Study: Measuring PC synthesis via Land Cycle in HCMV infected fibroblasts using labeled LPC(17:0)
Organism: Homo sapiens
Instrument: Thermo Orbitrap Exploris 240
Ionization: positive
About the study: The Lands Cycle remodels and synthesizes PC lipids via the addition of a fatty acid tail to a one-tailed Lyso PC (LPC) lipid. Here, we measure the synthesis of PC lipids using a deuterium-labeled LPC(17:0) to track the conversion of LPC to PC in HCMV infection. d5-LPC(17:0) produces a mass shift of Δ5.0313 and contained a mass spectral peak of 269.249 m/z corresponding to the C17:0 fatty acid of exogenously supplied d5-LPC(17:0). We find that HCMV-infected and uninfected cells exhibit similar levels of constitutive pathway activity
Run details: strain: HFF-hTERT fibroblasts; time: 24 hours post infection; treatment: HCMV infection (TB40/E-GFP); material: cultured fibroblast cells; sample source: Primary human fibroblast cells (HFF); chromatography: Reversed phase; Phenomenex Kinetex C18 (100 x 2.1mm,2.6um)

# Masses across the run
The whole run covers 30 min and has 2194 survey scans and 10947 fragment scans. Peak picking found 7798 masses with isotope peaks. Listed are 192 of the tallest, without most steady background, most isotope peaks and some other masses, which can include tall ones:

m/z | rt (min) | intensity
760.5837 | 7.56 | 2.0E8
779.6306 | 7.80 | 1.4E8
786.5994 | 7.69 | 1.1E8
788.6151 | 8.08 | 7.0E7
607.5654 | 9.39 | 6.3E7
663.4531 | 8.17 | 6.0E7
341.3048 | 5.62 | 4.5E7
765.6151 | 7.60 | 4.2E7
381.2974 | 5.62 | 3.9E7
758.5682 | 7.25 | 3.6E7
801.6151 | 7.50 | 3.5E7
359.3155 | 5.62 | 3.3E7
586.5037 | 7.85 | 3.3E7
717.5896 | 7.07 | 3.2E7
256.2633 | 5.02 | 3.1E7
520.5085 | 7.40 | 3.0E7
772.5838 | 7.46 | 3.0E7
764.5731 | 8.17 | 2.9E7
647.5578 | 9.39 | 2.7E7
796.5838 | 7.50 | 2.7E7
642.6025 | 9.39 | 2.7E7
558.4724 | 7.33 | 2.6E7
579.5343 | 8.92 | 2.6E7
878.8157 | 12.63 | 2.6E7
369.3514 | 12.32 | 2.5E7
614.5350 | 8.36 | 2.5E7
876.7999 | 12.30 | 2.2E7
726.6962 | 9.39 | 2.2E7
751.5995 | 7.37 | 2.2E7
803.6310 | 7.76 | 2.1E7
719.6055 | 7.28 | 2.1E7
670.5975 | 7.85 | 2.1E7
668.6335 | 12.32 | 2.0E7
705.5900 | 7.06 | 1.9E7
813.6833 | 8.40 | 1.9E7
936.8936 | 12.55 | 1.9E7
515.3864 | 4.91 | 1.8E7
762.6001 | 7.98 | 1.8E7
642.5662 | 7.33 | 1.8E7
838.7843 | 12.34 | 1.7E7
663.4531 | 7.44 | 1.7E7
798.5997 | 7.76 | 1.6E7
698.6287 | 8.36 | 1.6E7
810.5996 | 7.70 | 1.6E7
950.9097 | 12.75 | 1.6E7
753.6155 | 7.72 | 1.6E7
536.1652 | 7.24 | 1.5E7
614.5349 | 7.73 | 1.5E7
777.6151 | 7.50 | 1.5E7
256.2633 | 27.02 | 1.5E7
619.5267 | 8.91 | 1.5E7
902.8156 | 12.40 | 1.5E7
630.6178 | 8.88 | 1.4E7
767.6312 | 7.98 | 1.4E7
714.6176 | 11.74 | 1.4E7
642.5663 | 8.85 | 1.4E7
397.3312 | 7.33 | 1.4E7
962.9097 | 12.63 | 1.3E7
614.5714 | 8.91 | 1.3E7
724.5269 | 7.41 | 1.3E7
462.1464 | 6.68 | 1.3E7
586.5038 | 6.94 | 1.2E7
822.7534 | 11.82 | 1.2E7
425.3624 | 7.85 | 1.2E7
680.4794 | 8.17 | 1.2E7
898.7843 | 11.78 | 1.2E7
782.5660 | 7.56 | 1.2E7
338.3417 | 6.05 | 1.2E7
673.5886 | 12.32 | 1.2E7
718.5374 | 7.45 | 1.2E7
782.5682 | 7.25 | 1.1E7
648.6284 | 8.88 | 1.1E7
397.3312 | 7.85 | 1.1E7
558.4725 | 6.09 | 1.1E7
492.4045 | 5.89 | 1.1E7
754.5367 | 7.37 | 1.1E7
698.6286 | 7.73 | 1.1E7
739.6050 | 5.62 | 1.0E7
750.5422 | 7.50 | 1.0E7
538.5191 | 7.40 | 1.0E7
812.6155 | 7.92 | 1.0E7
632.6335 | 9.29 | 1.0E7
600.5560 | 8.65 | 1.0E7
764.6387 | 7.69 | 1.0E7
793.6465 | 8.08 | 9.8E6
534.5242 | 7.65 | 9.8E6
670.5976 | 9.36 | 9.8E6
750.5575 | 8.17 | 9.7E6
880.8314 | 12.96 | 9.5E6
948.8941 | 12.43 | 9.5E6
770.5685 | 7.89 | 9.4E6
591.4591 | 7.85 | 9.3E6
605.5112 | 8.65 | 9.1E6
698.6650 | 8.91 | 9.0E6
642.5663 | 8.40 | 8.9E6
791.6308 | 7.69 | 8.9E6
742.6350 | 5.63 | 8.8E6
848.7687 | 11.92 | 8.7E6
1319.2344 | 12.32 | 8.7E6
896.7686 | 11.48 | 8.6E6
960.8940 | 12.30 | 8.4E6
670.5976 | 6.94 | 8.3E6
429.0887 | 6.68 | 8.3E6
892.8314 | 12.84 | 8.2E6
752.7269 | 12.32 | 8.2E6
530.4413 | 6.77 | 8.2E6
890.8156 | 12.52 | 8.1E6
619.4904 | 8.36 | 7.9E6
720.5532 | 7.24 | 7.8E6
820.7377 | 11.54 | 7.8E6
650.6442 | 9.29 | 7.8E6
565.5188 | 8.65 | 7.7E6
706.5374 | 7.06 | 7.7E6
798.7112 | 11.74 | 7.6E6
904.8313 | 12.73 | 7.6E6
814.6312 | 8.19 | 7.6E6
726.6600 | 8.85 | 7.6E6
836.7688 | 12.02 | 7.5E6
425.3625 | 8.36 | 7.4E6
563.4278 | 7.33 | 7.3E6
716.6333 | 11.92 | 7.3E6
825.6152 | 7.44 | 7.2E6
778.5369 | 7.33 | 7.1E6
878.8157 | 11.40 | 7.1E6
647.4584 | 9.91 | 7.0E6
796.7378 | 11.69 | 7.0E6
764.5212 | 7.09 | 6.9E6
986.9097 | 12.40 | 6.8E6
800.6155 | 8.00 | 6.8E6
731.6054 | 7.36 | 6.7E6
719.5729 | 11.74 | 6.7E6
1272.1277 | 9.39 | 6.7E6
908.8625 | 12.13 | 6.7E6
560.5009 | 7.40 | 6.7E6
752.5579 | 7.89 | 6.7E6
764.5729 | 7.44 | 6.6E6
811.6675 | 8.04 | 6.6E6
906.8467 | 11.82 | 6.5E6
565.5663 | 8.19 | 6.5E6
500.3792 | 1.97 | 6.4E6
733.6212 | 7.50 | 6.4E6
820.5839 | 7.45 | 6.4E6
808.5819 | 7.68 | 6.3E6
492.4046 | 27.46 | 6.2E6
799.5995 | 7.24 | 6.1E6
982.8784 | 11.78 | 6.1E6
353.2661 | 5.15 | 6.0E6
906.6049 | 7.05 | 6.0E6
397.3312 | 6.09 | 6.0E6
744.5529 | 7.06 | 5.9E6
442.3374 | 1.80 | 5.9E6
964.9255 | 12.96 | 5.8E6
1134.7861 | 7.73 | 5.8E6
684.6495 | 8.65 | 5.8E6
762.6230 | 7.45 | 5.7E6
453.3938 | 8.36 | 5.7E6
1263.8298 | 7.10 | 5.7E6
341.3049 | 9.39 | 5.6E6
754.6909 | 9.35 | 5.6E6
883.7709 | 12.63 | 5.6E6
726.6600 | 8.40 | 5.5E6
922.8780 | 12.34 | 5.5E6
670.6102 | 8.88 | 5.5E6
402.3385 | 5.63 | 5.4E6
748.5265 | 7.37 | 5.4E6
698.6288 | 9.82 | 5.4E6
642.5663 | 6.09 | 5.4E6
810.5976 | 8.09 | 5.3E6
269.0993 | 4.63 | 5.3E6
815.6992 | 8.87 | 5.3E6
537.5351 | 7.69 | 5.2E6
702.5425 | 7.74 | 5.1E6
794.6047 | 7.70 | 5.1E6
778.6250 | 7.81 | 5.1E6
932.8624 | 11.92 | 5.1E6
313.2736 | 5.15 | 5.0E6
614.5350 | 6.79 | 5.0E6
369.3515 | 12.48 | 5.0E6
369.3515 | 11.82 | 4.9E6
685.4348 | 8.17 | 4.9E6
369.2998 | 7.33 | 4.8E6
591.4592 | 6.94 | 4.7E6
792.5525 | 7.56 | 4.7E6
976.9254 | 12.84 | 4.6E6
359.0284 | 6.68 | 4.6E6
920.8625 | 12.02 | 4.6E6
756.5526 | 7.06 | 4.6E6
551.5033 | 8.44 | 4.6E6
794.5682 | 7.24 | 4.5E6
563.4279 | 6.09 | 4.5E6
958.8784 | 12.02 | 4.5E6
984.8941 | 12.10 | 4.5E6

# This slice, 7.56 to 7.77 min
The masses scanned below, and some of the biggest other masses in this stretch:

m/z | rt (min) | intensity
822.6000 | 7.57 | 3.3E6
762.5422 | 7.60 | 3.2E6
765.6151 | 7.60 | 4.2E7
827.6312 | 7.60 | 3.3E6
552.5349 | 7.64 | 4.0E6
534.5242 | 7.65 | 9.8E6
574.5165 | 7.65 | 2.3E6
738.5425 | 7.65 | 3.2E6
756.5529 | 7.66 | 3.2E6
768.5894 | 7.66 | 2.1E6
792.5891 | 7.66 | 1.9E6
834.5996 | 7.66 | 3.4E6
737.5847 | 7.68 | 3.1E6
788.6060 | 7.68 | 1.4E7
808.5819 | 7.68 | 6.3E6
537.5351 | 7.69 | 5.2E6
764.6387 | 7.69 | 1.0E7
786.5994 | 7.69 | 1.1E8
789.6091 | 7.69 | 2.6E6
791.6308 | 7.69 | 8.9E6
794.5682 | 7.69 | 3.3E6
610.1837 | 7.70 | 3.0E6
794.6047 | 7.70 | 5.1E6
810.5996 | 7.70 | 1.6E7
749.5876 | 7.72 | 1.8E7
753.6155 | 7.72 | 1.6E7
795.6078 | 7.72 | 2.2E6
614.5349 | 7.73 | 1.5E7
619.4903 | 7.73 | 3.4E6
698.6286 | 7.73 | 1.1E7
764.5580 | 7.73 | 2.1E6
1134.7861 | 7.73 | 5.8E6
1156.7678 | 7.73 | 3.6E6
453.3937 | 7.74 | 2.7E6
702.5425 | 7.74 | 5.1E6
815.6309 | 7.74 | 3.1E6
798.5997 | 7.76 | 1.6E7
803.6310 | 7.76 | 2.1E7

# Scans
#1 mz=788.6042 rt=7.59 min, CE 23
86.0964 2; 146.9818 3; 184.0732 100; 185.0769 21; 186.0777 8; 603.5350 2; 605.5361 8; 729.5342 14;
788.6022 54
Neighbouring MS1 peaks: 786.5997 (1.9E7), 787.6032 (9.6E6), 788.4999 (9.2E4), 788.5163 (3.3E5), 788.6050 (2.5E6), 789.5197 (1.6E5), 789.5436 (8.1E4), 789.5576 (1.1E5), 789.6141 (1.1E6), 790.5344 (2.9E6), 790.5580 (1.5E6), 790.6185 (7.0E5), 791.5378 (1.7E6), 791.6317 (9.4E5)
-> Ion formula probably C44H85NO8P+. Class: Glycerophospholipids. What was isolated is the M+2 isotope of that ion.

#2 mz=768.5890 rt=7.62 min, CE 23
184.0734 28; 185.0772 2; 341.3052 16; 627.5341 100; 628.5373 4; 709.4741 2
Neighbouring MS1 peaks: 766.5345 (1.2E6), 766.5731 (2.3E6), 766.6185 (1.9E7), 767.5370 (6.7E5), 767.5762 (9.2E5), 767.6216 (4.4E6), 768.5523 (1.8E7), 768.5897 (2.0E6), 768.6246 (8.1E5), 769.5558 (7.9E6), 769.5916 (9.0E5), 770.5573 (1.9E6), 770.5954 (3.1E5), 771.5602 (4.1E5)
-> [M+H]+ of PC O-36:4, C44H82NO7P. A better scan would help confirm this. The spectrum may be mixed.

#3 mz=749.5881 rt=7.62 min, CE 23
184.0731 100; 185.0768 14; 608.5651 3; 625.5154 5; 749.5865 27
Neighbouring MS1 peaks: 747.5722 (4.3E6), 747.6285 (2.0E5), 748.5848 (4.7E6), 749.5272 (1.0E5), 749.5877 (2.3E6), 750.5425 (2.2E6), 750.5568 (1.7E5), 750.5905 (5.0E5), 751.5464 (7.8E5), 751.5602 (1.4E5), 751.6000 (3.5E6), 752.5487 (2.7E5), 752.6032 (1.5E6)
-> Probably PC 33:0, C41H82NO8P, as [M+H]+. What was isolated is the M+1 isotope of that ion.

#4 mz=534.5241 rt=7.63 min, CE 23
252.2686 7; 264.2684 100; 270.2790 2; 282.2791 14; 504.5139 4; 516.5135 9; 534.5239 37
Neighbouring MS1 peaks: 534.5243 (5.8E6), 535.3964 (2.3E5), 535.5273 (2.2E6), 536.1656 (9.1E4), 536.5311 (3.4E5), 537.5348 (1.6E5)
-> Peaks explained: 516.5135 C35H66NO+, 282.2791 C18H36NO+, 264.2684 C18H34N+. Composition C35H68NO2+; not identified further. Class: Sphingolipids.

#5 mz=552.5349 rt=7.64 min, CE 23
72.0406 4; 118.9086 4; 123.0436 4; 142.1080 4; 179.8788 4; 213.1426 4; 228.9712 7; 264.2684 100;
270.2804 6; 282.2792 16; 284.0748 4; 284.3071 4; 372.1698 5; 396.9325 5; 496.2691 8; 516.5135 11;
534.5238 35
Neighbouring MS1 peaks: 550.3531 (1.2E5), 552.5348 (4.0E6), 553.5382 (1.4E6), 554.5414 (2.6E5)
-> Assigned ions: 534.5238 C35H68NO2+, 516.5135 C35H66NO+, 282.2792 C18H36NO+, 264.2684 C18H34N+, 123.0436 C7H7O2+. The fragments point to ceramide: Cer 18:1;O2/17:0, C35H69NO3, [M+H]+.

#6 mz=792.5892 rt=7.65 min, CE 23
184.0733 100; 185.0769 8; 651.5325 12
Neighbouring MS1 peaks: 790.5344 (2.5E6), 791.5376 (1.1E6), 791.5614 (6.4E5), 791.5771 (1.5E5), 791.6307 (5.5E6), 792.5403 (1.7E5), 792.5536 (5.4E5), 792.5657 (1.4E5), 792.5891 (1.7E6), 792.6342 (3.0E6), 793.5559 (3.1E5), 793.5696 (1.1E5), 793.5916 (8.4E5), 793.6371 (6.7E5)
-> Probably PC O-38:6, C46H82NO7P, as [M+H]+. The spectrum may be mixed.

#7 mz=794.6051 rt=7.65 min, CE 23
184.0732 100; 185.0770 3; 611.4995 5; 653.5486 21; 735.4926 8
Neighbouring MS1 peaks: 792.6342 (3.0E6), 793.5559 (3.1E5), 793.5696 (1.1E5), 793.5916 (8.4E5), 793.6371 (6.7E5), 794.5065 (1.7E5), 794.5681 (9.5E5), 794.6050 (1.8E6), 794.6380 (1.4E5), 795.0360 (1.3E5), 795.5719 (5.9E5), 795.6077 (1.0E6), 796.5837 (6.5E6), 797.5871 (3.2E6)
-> [M+H]+ of PC O-38:5, C46H84NO7P (rule-based lipid annotation). Only the total of carbons and double bonds is known.

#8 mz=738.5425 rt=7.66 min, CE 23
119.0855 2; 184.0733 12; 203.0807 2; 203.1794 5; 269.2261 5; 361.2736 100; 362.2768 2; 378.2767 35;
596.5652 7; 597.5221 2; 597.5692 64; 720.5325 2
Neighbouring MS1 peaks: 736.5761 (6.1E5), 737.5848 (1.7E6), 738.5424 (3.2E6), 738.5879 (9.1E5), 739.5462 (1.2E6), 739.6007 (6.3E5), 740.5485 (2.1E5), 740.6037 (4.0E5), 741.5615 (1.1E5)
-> Assigned ions: 378.2767 C19H41NO4P+, 361.2736 C23H37O3+, 184.0733 C5H15NO4P+. Composition C42H77NO7P+; not identified further. Class: Glycerophospholipids.

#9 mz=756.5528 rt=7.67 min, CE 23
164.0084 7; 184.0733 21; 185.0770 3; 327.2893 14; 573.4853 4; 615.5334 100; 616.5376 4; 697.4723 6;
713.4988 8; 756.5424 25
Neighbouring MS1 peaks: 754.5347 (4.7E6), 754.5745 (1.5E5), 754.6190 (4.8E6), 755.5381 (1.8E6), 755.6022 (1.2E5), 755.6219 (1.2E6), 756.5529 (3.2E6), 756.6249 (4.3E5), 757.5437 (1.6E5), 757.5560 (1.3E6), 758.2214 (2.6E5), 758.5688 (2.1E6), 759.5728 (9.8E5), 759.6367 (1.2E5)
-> Fragment formulas: 615.5334 C40H71O4+, 327.2893 C20H39O3+, 184.0733 C5H15NO4P+. Composition C42H79NO8P+; not identified further. Class: Glycerophospholipids.

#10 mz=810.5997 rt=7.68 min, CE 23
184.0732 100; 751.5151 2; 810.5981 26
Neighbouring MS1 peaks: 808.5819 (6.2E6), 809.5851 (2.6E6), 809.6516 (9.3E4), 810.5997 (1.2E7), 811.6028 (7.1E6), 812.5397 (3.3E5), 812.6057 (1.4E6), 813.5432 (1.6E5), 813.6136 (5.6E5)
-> [M+H]+ of PC 38:4, C46H84NO8P.

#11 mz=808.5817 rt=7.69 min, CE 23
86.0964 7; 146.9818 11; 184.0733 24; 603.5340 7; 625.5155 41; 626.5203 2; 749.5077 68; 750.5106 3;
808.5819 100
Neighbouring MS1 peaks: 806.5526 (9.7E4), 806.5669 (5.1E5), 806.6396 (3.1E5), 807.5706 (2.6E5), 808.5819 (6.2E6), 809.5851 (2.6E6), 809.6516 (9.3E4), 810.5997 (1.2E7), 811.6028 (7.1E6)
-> Assigned ions: 749.5077 C41H75NaO8P+, 146.9818 C2H5NaO4P+, 86.0964 C5H12N+. Ion formula probably C44H84NNaO8P+. Class: Glycerophospholipids.

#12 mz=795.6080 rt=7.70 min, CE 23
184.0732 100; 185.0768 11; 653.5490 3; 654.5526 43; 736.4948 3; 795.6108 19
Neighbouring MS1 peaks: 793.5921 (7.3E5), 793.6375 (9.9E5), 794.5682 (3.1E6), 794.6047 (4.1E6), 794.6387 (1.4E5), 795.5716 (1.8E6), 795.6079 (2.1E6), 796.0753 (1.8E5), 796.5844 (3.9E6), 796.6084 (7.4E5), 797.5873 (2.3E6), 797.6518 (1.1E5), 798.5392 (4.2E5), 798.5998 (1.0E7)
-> Probably PC O-38:5, C46H84NO7P, as [M+H]+. What was isolated is the M+1 isotope of that ion.

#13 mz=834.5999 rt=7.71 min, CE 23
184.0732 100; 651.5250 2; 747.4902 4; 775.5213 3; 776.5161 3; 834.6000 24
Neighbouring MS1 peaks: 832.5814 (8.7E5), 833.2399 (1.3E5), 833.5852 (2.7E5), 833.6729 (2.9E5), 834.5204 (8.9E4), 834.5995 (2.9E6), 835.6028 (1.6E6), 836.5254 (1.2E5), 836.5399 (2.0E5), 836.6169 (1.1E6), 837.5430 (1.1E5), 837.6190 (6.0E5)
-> Level 3: PC 40:6 | C48H84NO8P | [M+H]+.

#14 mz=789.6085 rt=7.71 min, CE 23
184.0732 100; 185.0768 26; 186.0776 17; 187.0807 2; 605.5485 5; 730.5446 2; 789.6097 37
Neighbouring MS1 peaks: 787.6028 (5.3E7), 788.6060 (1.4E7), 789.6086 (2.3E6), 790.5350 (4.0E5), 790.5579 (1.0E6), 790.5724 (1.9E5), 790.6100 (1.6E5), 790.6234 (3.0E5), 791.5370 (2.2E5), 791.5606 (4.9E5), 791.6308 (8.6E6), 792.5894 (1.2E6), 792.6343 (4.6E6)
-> Ion formula probably C43H86N2O8P+. Another ion of the same compound would help confirm this.

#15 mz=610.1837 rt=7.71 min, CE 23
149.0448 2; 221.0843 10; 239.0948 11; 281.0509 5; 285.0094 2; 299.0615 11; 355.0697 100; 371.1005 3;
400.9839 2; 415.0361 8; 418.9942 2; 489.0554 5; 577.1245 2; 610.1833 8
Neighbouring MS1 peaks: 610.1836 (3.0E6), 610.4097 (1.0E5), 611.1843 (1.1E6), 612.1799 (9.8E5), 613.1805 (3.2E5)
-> Reads as siloxane background ion.

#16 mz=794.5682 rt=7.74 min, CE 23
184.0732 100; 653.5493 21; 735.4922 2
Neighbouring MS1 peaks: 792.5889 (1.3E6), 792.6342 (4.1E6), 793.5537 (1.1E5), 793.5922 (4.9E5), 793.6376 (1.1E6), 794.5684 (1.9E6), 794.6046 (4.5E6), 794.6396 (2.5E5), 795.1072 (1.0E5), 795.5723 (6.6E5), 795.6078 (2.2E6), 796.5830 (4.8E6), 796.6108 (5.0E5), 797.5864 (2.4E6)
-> Composition C45H81NO8P+; not identified further. Class: Glycerophospholipids.

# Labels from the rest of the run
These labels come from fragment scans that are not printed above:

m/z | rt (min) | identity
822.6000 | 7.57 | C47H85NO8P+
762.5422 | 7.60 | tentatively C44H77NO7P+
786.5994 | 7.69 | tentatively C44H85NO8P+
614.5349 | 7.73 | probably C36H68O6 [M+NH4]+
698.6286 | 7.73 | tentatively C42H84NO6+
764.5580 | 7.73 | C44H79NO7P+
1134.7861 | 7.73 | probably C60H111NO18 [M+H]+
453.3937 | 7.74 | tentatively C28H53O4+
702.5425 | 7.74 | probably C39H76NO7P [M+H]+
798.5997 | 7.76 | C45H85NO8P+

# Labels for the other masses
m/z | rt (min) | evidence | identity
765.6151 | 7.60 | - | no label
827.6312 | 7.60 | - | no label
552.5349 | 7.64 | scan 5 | Cer 18:1;O2/17:0, C35H69NO3 [M+H]+
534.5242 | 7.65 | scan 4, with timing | probably [M+H-H2O]+ of the molecule that gives 552.5349 (Cer 18:1;O2/17:0)
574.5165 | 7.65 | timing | probably [M+Na]+ of the molecule that gives 552.5349 (Cer 18:1;O2/17:0)
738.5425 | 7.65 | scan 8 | C42H77NO7P+
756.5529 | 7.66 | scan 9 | C42H79NO8P+
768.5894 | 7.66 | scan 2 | likely PC O-36:4, C44H82NO7P [M+H]+ (the spectrum may be mixed)
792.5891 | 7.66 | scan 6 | likely PC O-38:6, C46H82NO7P [M+H]+ (the spectrum may be mixed)
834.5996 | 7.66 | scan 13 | PC 40:6, C48H84NO8P [M+H]+
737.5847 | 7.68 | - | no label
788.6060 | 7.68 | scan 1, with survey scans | probably an isotope peak of 786.5994
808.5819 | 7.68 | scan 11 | tentatively C44H84NNaO8P+
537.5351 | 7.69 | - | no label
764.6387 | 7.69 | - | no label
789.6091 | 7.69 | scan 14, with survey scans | probably an isotope peak of 786.5994, and not the ion that its scan alone suggests
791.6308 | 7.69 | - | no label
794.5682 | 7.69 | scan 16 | C45H81NO8P+
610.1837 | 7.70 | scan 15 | probably a siloxane background ion
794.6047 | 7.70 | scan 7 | PC O-38:5, C46H84NO7P [M+H]+
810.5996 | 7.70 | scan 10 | PC 38:4, C46H84NO8P [M+H]+
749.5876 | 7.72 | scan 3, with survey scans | probably an isotope peak of 748.5842
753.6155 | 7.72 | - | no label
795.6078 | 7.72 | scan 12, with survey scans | probably an isotope peak of 794.6047
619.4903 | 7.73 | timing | probably [M+Na]+ of the molecule that gives 614.5349 (C36H68O6)
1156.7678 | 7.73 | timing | probably [M+Na]+ of the molecule that gives 1134.7861 (C60H111NO18)
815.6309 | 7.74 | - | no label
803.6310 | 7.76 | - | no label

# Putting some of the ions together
- At 7.64 min, 3 masses probably come from one molecule, Cer 18:1;O2/17:0 (C35H69NO3): 552.5349 [M+H]+, 574.5165 [M+Na]+ and 534.5242 [M+H-H2O]+.
- At 7.73 min, 2 masses probably come from one molecule, C36H68O6: 614.5349 [M+NH4]+ and 619.4903 [M+Na]+.
- At 7.73 min, 2 masses probably come from one molecule, C60H111NO18: 1134.7861 [M+H]+ and 1156.7678 [M+Na]+.